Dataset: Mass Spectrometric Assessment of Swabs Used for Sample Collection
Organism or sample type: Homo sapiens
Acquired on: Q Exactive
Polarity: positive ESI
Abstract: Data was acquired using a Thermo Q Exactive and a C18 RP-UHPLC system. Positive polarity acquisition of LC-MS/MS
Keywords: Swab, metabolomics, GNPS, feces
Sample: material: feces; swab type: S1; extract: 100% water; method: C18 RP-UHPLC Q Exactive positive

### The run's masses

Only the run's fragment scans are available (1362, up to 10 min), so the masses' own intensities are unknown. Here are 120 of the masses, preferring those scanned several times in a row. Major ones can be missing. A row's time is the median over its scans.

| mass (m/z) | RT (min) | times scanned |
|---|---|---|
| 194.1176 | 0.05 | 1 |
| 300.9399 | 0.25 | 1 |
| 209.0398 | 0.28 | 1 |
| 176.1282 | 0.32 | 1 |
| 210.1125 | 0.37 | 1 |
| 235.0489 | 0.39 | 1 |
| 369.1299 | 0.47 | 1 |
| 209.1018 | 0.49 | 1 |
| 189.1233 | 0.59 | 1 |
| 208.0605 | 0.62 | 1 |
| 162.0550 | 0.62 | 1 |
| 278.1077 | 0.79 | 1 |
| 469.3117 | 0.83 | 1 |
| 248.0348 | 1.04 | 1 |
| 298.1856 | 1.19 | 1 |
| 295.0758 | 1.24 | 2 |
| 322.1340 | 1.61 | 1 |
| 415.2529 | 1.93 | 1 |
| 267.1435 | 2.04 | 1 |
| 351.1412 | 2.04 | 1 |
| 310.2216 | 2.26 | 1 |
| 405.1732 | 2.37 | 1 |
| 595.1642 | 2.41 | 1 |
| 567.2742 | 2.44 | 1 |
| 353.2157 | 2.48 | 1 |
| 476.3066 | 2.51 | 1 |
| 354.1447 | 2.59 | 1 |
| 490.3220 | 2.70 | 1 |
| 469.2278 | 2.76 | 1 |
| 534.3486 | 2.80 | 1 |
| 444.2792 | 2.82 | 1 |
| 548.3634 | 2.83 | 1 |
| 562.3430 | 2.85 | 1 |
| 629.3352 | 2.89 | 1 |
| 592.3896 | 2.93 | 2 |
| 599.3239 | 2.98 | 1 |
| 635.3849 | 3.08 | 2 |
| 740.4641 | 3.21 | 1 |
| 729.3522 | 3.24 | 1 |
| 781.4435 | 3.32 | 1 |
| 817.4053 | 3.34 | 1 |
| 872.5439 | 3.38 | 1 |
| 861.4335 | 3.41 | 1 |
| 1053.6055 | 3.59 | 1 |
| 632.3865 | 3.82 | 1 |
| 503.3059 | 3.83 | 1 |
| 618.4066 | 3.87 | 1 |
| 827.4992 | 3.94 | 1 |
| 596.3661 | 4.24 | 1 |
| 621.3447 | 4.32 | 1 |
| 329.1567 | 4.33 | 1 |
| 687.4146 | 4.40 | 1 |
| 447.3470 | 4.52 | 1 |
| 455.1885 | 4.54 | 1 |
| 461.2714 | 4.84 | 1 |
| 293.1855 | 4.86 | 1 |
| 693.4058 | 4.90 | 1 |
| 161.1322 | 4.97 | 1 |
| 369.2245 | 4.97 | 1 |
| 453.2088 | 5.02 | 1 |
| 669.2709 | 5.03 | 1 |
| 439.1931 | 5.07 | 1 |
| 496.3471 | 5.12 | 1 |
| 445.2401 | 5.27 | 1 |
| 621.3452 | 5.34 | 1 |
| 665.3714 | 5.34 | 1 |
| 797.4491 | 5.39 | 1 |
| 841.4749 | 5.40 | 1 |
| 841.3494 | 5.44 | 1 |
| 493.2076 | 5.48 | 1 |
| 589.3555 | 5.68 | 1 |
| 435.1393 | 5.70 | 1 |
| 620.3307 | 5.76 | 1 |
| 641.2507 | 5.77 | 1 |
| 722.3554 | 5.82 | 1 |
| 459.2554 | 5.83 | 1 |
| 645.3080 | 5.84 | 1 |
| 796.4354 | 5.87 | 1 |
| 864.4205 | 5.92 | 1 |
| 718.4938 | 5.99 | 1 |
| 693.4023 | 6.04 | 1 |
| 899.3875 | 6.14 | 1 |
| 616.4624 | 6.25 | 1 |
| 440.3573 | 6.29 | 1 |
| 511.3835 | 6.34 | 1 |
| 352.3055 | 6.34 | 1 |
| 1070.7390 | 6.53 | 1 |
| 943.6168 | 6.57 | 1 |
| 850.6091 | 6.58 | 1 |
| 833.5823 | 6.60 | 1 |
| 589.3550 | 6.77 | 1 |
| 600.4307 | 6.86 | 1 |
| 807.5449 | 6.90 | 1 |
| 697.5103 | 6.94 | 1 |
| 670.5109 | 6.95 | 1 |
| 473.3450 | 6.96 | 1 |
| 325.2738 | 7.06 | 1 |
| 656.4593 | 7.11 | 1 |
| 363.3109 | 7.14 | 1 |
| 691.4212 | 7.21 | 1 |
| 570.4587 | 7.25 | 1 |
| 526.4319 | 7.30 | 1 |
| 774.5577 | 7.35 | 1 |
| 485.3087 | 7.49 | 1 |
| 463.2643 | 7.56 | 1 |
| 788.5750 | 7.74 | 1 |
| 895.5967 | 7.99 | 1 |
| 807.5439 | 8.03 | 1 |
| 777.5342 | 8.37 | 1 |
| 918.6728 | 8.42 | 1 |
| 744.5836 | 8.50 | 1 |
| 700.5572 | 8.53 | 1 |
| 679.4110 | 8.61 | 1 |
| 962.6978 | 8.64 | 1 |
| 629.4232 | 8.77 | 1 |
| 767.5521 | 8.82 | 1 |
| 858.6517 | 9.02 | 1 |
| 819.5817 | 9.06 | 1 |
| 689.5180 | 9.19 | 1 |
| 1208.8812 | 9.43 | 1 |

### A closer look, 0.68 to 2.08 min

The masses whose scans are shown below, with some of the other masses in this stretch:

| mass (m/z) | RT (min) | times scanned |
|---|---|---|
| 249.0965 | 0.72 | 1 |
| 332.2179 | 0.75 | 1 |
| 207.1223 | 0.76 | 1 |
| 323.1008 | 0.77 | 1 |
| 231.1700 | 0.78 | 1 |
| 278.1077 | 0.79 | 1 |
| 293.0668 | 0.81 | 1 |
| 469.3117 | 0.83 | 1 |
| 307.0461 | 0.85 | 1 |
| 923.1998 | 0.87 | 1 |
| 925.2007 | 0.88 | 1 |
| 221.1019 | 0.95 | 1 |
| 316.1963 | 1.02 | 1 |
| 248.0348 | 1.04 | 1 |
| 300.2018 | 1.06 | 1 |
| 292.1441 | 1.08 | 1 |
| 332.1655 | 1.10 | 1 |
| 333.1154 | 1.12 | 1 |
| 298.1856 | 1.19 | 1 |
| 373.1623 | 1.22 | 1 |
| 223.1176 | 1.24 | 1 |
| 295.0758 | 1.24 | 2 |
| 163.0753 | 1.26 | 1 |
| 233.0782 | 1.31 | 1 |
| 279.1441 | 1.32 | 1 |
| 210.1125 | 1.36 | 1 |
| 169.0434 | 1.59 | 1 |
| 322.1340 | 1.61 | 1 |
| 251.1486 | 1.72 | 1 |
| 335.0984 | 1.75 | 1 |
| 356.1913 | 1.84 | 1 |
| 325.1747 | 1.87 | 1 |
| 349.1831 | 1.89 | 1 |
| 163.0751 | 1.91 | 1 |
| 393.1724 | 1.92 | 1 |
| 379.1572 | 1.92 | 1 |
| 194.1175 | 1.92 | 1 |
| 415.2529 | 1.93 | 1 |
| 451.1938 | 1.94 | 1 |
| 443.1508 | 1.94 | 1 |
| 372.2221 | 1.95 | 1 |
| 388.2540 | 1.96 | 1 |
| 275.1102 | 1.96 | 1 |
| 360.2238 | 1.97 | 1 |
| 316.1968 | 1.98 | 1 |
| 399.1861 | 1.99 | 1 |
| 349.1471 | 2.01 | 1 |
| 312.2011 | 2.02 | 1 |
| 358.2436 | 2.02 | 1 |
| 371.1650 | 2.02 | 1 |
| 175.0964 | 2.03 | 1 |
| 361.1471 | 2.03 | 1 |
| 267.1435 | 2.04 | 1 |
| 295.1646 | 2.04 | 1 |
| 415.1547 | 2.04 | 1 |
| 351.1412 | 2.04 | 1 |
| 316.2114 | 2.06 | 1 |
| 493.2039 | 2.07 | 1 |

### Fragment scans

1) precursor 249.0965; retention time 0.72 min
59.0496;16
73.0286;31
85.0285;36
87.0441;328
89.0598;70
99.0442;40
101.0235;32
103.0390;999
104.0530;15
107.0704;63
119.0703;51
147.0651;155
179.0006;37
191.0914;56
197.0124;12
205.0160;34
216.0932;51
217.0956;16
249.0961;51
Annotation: C10H17O7+; most likely C10H16O7 as [M+H]+. No structure assigned.
Peak formulas, by exact mass:
87.0441 C4H7O2+
89.0598 C4H9O2+
103.0390 C4H7O3+
107.0704 C4H11O3+
119.0703 C5H11O3+
147.0651 C6H11O4+
191.0914 C8H15O5+
249.0961 C10H17O7+ (precursor)
Structure candidates for C10H16O7 [M+H]+, most likely first:
1,4,7,10,13-pentaoxacyclopentadecane-2,6-dione, O=C1COCC(=O)OCCOCCOCCO1, p=0.19
1,4,7,10,13-pentaoxacyclopentadecane-2,12-dione, O=C1COCCOCCOCC(=O)OCCO1, p=0.04
O=C1COCCOCCOCCOC(=O)CO1 (in silico), p=0.03
O=C1COCCOCC(=O)OCCOCCO1 (in silico), p=0.03
none of these, p=0.71

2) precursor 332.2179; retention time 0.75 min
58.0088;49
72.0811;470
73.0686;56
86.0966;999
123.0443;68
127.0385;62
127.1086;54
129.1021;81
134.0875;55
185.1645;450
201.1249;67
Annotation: C15H30N3O5+; most likely C15H29N3O5 as [M+H]+. No structure assigned.
Peak formulas, by exact mass:
72.0811 C4H10N+
86.0966 C5H12N+
123.0443 C7H7O2+
127.0385 C6H7O3+
129.1021 C6H13N2O+
185.1645 C10H21N2O+

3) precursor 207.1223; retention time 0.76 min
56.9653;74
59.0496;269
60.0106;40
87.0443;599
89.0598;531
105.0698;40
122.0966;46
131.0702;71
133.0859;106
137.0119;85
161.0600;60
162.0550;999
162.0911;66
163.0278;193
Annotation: The ion is C9H19O5+.
Peak formulas, by exact mass:
59.0496 C3H7O+
87.0443 C4H7O2+
89.0598 C4H9O2+
105.0698 C8H9+
131.0702 C6H11O3+

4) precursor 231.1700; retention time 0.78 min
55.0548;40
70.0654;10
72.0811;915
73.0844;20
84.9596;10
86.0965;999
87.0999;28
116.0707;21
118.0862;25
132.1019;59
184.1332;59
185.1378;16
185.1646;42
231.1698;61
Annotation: Neutral formula C11H22N2O3 ([M+H]+); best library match ValylIsoleucine, SMILES CCC(C)C(NC(=O)C(N)C(C)C)C(=O)O. The isomer Leucylvaline (CC(C)CC(N)C(=O)NC(C(=O)O)C(C)C) fits about as well.
Peak formulas, by exact mass:
55.0548 C4H7+
70.0654 C4H8N+
72.0811 C4H10N+
86.0965 C5H12N+
116.0707 C5H10NO2+
132.1019 C6H14NO2+
185.1646 C10H21N2O+
231.1698 C11H23N2O3+ (precursor)

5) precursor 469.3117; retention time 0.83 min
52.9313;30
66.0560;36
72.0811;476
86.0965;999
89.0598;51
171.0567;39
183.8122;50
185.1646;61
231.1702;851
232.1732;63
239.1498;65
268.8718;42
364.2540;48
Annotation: By mass alone: 89.0598 C4H9O2+, 86.0965 C5H12N+, 72.0811 C4H10N+. Ranked ion formulas (unconfirmed): C21H45N2O9+ 0.24. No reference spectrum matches.

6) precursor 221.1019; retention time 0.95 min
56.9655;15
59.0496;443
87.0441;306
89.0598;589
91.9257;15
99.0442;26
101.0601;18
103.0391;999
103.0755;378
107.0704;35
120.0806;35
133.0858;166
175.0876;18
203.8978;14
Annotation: C9H17O6+; most likely C9H16O6 as [M+H]+. No structure assigned.
Peak formulas, by exact mass:
59.0496 C3H7O+
87.0441 C4H7O2+
89.0598 C4H9O2+
103.0391 C4H7O3+
103.0755 C5H11O2+

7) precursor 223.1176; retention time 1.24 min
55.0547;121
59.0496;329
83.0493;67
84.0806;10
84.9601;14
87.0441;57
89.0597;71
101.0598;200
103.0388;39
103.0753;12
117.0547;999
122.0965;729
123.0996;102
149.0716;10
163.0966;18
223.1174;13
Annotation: C9H19O6+; most likely C9H18O6 as [M+H]+. No structure assigned.
Peak formulas, by exact mass:
55.0547 C4H7+
59.0496 C3H7O+
83.0493 C5H7O+
87.0441 C4H7O2+
89.0597 C4H9O2+
101.0598 C5H9O2+
117.0547 C5H9O3+
223.1174 C9H19O6+ (precursor)

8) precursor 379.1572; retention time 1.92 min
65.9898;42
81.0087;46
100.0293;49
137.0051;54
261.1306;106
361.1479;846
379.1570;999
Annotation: Ion formula probably C14H28NaO10+.
Peak formulas, by exact mass:
261.1306 C10H22NaO6+
361.1479 C14H26NaO9+
379.1570 C14H28NaO10+ (precursor)

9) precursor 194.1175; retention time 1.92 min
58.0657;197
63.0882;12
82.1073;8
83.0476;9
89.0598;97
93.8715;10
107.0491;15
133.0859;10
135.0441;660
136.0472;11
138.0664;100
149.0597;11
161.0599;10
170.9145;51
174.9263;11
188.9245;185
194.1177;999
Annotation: [M]+ of C11H16NO2; a weak lead is (4-carboxyphenyl)methyl-trimethylazanium, C[N+](C)(C)Cc1ccc(C(=O)O)cc1 or something close to it.
Peak formulas, by exact mass:
58.0657 C3H8N+
135.0441 C8H7O2+
194.1177 C11H16NO2+ (precursor)
Structure candidates for C11H16NO2 [M]+, most likely first:
(4-carboxyphenyl)methyl-trimethylazanium, C[N+](C)(C)Cc1ccc(C(=O)O)cc1, p=0.50
(3-carboxyphenyl)methyl-trimethylazanium, C[N+](C)(C)Cc1cccc(C(=O)O)c1, p=0.03
none of these, p=0.47

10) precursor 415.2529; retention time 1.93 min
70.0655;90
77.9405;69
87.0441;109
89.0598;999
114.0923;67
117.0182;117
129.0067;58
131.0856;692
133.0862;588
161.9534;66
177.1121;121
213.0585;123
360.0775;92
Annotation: [M+H]+ of C18H38O10; probably Nonaethylene glycol, OCCOCCOCCOCCOCCOCCOCCOCCOCCO or a near isomer.
Peak formulas, by exact mass:
87.0441 C4H7O2+
89.0598 C4H9O2+
117.0182 C4H5O4+
131.0856 C10H11+
Structure candidates for C18H38O10 [M+H]+, most likely first:
Nonaethylene glycol, OCCOCCOCCOCCOCCOCCOCCOCCOCCO, p=0.43
none of these, p=0.57

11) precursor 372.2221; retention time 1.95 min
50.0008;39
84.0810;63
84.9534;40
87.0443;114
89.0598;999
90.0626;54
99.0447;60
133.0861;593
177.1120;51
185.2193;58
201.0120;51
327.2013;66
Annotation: C15H34NO9+; most likely C15H30O9 as [M+NH4]+. No structure assigned. A better scan would help confirm this.
Peak formulas, by exact mass:
87.0443 C4H7O2+
89.0598 C4H9O2+
99.0447 C5H7O2+
327.2013 C14H31O8+
Structure candidates for C15H30O9 [M+NH4]+, most likely first:
O=C(O)CCOCCOCCOCCOCCOCCOCCO, p=0.18
COC(=O)COCCOCCOCCOCCOCCOCCO, p=0.08
none of these, p=0.74

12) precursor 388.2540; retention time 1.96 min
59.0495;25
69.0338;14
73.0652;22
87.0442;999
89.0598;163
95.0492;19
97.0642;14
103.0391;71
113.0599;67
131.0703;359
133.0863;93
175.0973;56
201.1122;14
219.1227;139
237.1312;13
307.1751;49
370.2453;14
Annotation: Tentatively Octaethylene glycol, OCCOCCOCCOCCOCCOCCOCCOCCO (C16H34O9, [M+NH4]+).
Peak formulas, by exact mass:
87.0442 C4H7O2+
89.0598 C4H9O2+
103.0391 C4H7O3+
113.0599 C6H9O2+
131.0703 C6H11O3+
175.0973 C8H15O4+
307.1751 C14H27O7+
Structure candidates for C16H34O9 [M+NH4]+, most likely first:
Octaethylene glycol, OCCOCCOCCOCCOCCOCCOCCOCCO, p=0.66
none of these, p=0.34

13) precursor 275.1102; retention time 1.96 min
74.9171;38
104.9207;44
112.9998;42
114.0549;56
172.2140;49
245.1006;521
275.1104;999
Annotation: C10H20NaO7+; most likely C10H20O7 as [M+Na]+. No structure assigned. Another ion of the same compound would help confirm this.
Peak formulas, by exact mass:
245.1006 C9H18NaO6+
275.1104 C10H20NaO7+ (precursor)

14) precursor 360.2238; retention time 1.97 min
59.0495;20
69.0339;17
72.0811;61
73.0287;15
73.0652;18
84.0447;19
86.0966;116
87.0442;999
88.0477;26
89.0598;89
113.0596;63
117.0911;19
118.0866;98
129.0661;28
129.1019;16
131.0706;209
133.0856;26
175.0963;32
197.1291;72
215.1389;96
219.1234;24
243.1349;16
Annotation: Ion formula probably C14H34NO9+.
Peak formulas, by exact mass:
87.0442 C4H7O2+
89.0598 C4H9O2+
113.0596 C6H9O2+
131.0706 C6H11O3+

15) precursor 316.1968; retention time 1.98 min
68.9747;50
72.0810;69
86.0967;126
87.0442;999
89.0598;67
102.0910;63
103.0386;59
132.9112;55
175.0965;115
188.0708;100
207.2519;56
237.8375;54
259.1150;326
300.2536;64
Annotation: Ion formula probably C12H30NO8+. Another ion of the same compound would help confirm this.
Peak formulas, by exact mass:
72.0810 C4H10N+
86.0967 C5H12N+
87.0442 C4H7O2+
89.0598 C4H9O2+
102.0910 C5H12NO+
103.0386 C4H7O3+

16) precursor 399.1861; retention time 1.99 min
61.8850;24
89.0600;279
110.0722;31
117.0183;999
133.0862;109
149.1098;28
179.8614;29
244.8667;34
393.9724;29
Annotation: C16H31O11+; most likely C16H30O11 as [M+H]+. No structure assigned.
Peak formulas, by exact mass:
89.0600 C4H9O2+
117.0183 C4H5O4+
Structure candidates for C16H30O11 [M+H]+, most likely first:
O=C(O)C(=O)OCCOCCOCCOCCOCCOCCOCCO (in silico), p=0.13
O=C(OCCOCCOCCO)C(=O)OCCOCCOCCOCCO (in silico), p=0.05
none of these, p=0.82

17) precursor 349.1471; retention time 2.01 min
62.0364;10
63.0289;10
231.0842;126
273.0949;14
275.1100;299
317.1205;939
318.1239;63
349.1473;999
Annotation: C13H26NaO9+; most likely C13H26O9 as [M+Na]+. No structure assigned.
Peak formulas, by exact mass:
231.0842 C8H16NaO6+
275.1100 C10H20NaO7+
317.1205 C12H22NaO8+
349.1473 C13H26NaO9+ (precursor)

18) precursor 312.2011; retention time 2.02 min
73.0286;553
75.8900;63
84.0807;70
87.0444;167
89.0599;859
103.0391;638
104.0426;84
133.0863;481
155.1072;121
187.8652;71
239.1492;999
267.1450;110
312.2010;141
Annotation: Ion formula probably C13H30NO7+. The call may need more than this one scan.
Peak formulas, by exact mass:
73.0286 C3H5O2+
87.0444 C4H7O2+
89.0599 C4H9O2+
103.0391 C4H7O3+
155.1072 C9H15O2+
239.1492 C10H23O6+
267.1450 C11H23O7+
312.2010 C13H30NO7+ (precursor)
Structure candidates for C13H26O7 [M+NH4]+, most likely first:
CCOC(=O)CCOCCOCCOCCOCCO, p=0.10
CC(=O)COCCOCCOCCOCCOCCO, p=0.09
CCC(=O)OCCOCCOCCOCCOCCO (in silico), p=0.07
OCCOCCOCCOCCOCCOCC1CO1, p=0.05
none of these, p=0.69

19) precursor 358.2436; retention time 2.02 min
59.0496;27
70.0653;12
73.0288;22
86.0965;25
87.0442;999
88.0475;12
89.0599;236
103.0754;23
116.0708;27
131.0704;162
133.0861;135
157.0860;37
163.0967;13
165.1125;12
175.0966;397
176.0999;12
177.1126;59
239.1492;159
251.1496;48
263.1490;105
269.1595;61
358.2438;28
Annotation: By mass alone: 131.0704 C6H11O3+, 89.0599 C4H9O2+, 87.0442 C4H7O2+. No formula scored well. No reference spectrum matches.

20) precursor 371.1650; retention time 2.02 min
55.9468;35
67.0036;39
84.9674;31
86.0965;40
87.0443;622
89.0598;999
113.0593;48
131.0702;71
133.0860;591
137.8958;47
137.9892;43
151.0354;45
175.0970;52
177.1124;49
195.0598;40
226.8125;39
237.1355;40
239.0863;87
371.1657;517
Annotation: By mass alone: 131.0702 C6H11O3+, 89.0598 C4H9O2+, 87.0443 C4H7O2+. No formula scored well. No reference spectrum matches.

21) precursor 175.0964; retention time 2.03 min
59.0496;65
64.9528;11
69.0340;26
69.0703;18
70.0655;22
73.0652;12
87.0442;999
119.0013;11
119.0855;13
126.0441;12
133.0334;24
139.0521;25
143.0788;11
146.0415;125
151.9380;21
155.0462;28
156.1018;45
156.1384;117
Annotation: C8H15O4+; most likely C8H14O4 as [M+H]+. No structure assigned.
Peak formulas, by exact mass:
59.0496 C3H7O+
87.0442 C4H7O2+
Structure candidates for C8H14O4 [M+H]+, most likely first:
Fructone, CCOC(=O)CC1(C)OCCO1, p=0.25
1,4-dioxan-2-yl 2-methylpropanoate, CC(C)C(=O)OC1COCCO1, p=0.03
none of these, p=0.72

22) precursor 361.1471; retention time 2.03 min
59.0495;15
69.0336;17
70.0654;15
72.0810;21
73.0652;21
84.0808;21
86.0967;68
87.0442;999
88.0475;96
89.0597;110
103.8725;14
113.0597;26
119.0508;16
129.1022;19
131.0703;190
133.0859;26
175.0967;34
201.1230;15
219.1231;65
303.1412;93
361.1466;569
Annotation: Ion formula probably C14H26NaO9+.
Peak formulas, by exact mass:
87.0442 C4H7O2+
89.0597 C4H9O2+
131.0703 C6H11O3+
219.1231 C10H19O5+
303.1412 C12H24NaO7+
361.1466 C14H26NaO9+ (precursor)
Structure candidates for C14H26O9 [M+Na]+, most likely first:
CC(=O)OCCOCCOCCOCCOCCOCC(=O)O, p=0.48
none of these, p=0.52

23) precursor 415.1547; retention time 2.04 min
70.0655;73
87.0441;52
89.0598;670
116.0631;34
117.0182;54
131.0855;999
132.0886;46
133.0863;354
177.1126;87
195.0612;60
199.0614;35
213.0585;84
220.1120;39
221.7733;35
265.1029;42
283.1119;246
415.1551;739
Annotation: Losses from the precursor: C5H8O4 to 283.1119. By mass alone: 131.0855 C10H11+, 89.0598 C4H9O2+, 87.0441 C4H7O2+, 70.0655 C4H8N+. No formula scored well. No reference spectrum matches.

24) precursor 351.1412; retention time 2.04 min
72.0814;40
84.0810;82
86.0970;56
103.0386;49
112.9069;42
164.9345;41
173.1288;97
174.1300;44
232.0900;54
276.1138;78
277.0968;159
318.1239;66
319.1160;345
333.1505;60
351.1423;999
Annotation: Losses from the precursor: CH4O to 319.1160. By mass alone: 173.1288 C8H17N2O2+, 103.0386 C4H7O3+, 86.0970 C5H12N+, 84.0810 C5H10N+, 72.0814 C4H10N+. No formula scored well. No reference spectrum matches.

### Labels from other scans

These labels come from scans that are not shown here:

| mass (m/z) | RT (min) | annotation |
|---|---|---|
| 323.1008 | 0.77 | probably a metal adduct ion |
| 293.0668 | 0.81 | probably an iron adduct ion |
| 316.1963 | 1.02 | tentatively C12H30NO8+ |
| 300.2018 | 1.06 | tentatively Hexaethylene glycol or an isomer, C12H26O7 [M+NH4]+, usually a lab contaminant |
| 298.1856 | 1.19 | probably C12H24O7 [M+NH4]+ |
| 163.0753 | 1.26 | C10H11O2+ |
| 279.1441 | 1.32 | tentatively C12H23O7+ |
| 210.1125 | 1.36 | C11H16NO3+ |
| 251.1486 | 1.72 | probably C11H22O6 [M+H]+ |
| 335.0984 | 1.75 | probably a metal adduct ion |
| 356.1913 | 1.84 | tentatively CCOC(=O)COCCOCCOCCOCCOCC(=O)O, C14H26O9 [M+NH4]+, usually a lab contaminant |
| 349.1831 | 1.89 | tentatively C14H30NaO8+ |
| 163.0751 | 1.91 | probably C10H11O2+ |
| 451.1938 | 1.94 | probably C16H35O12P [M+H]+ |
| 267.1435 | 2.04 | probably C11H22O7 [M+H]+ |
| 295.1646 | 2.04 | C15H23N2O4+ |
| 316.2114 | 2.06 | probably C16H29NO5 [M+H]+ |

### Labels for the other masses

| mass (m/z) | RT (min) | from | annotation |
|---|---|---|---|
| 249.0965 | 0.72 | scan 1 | probably C10H16O7 [M+H]+ |
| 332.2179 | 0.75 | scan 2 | probably C15H29N3O5 [M+H]+ |
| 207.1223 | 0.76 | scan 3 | C9H19O5+ |
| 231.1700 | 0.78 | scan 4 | putatively ValylIsoleucine or an isomer, C11H22N2O3 [M+H]+ |
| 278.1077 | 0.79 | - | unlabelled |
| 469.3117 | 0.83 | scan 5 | unlabelled |
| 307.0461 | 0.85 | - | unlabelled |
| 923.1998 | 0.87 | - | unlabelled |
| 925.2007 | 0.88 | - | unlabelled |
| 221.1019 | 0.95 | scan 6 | probably C9H16O6 [M+H]+ |
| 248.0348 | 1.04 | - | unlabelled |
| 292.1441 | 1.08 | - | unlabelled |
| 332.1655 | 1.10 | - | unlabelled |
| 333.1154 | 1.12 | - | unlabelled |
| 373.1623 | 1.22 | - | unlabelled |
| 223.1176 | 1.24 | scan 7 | probably C9H18O6 [M+H]+ |
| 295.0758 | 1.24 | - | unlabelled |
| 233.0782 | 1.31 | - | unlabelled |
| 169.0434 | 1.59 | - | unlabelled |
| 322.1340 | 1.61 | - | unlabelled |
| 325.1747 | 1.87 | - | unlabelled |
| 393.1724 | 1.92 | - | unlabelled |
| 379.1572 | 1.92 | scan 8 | tentatively C14H28NaO10+ |
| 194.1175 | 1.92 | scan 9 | tentatively (4-carboxyphenyl)methyl-trimethylazanium or an isomer, C11H16NO2 [M]+, usually a lab contaminant |
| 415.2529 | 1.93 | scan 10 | likely Nonaethylene glycol or an isomer, C18H38O10 [M+H]+, usually a lab contaminant |
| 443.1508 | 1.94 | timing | probably [M+2Na-H]+ of the molecule that gives 399.1861 (C16H30O11) |
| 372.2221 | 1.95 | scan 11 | probably C15H30O9 [M+NH4]+ |
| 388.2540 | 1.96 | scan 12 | tentatively Octaethylene glycol, C16H34O9 [M+NH4]+, usually a lab contaminant |
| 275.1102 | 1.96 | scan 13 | probably C10H20O7 [M+Na]+ |
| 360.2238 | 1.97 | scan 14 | tentatively C14H34NO9+ |
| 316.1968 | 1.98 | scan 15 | tentatively C12H30NO8+ |
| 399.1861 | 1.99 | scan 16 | probably C16H30O11 [M+H]+ |
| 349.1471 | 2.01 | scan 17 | probably C13H26O9 [M+Na]+ |
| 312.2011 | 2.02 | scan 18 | tentatively C13H30NO7+ |
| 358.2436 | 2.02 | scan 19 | unlabelled |
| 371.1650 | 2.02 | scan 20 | unlabelled |
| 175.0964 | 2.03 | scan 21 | probably C8H14O4 [M+H]+ |
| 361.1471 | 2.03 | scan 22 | tentatively C14H26NaO9+ |
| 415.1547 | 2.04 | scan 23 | unlabelled |
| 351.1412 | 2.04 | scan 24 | unlabelled |
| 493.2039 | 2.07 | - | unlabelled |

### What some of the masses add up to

- At 1.99 min, 2 masses probably come from one molecule, C16H30O11: 399.1861 [M+H]+ and 443.1508 [M+2Na-H]+.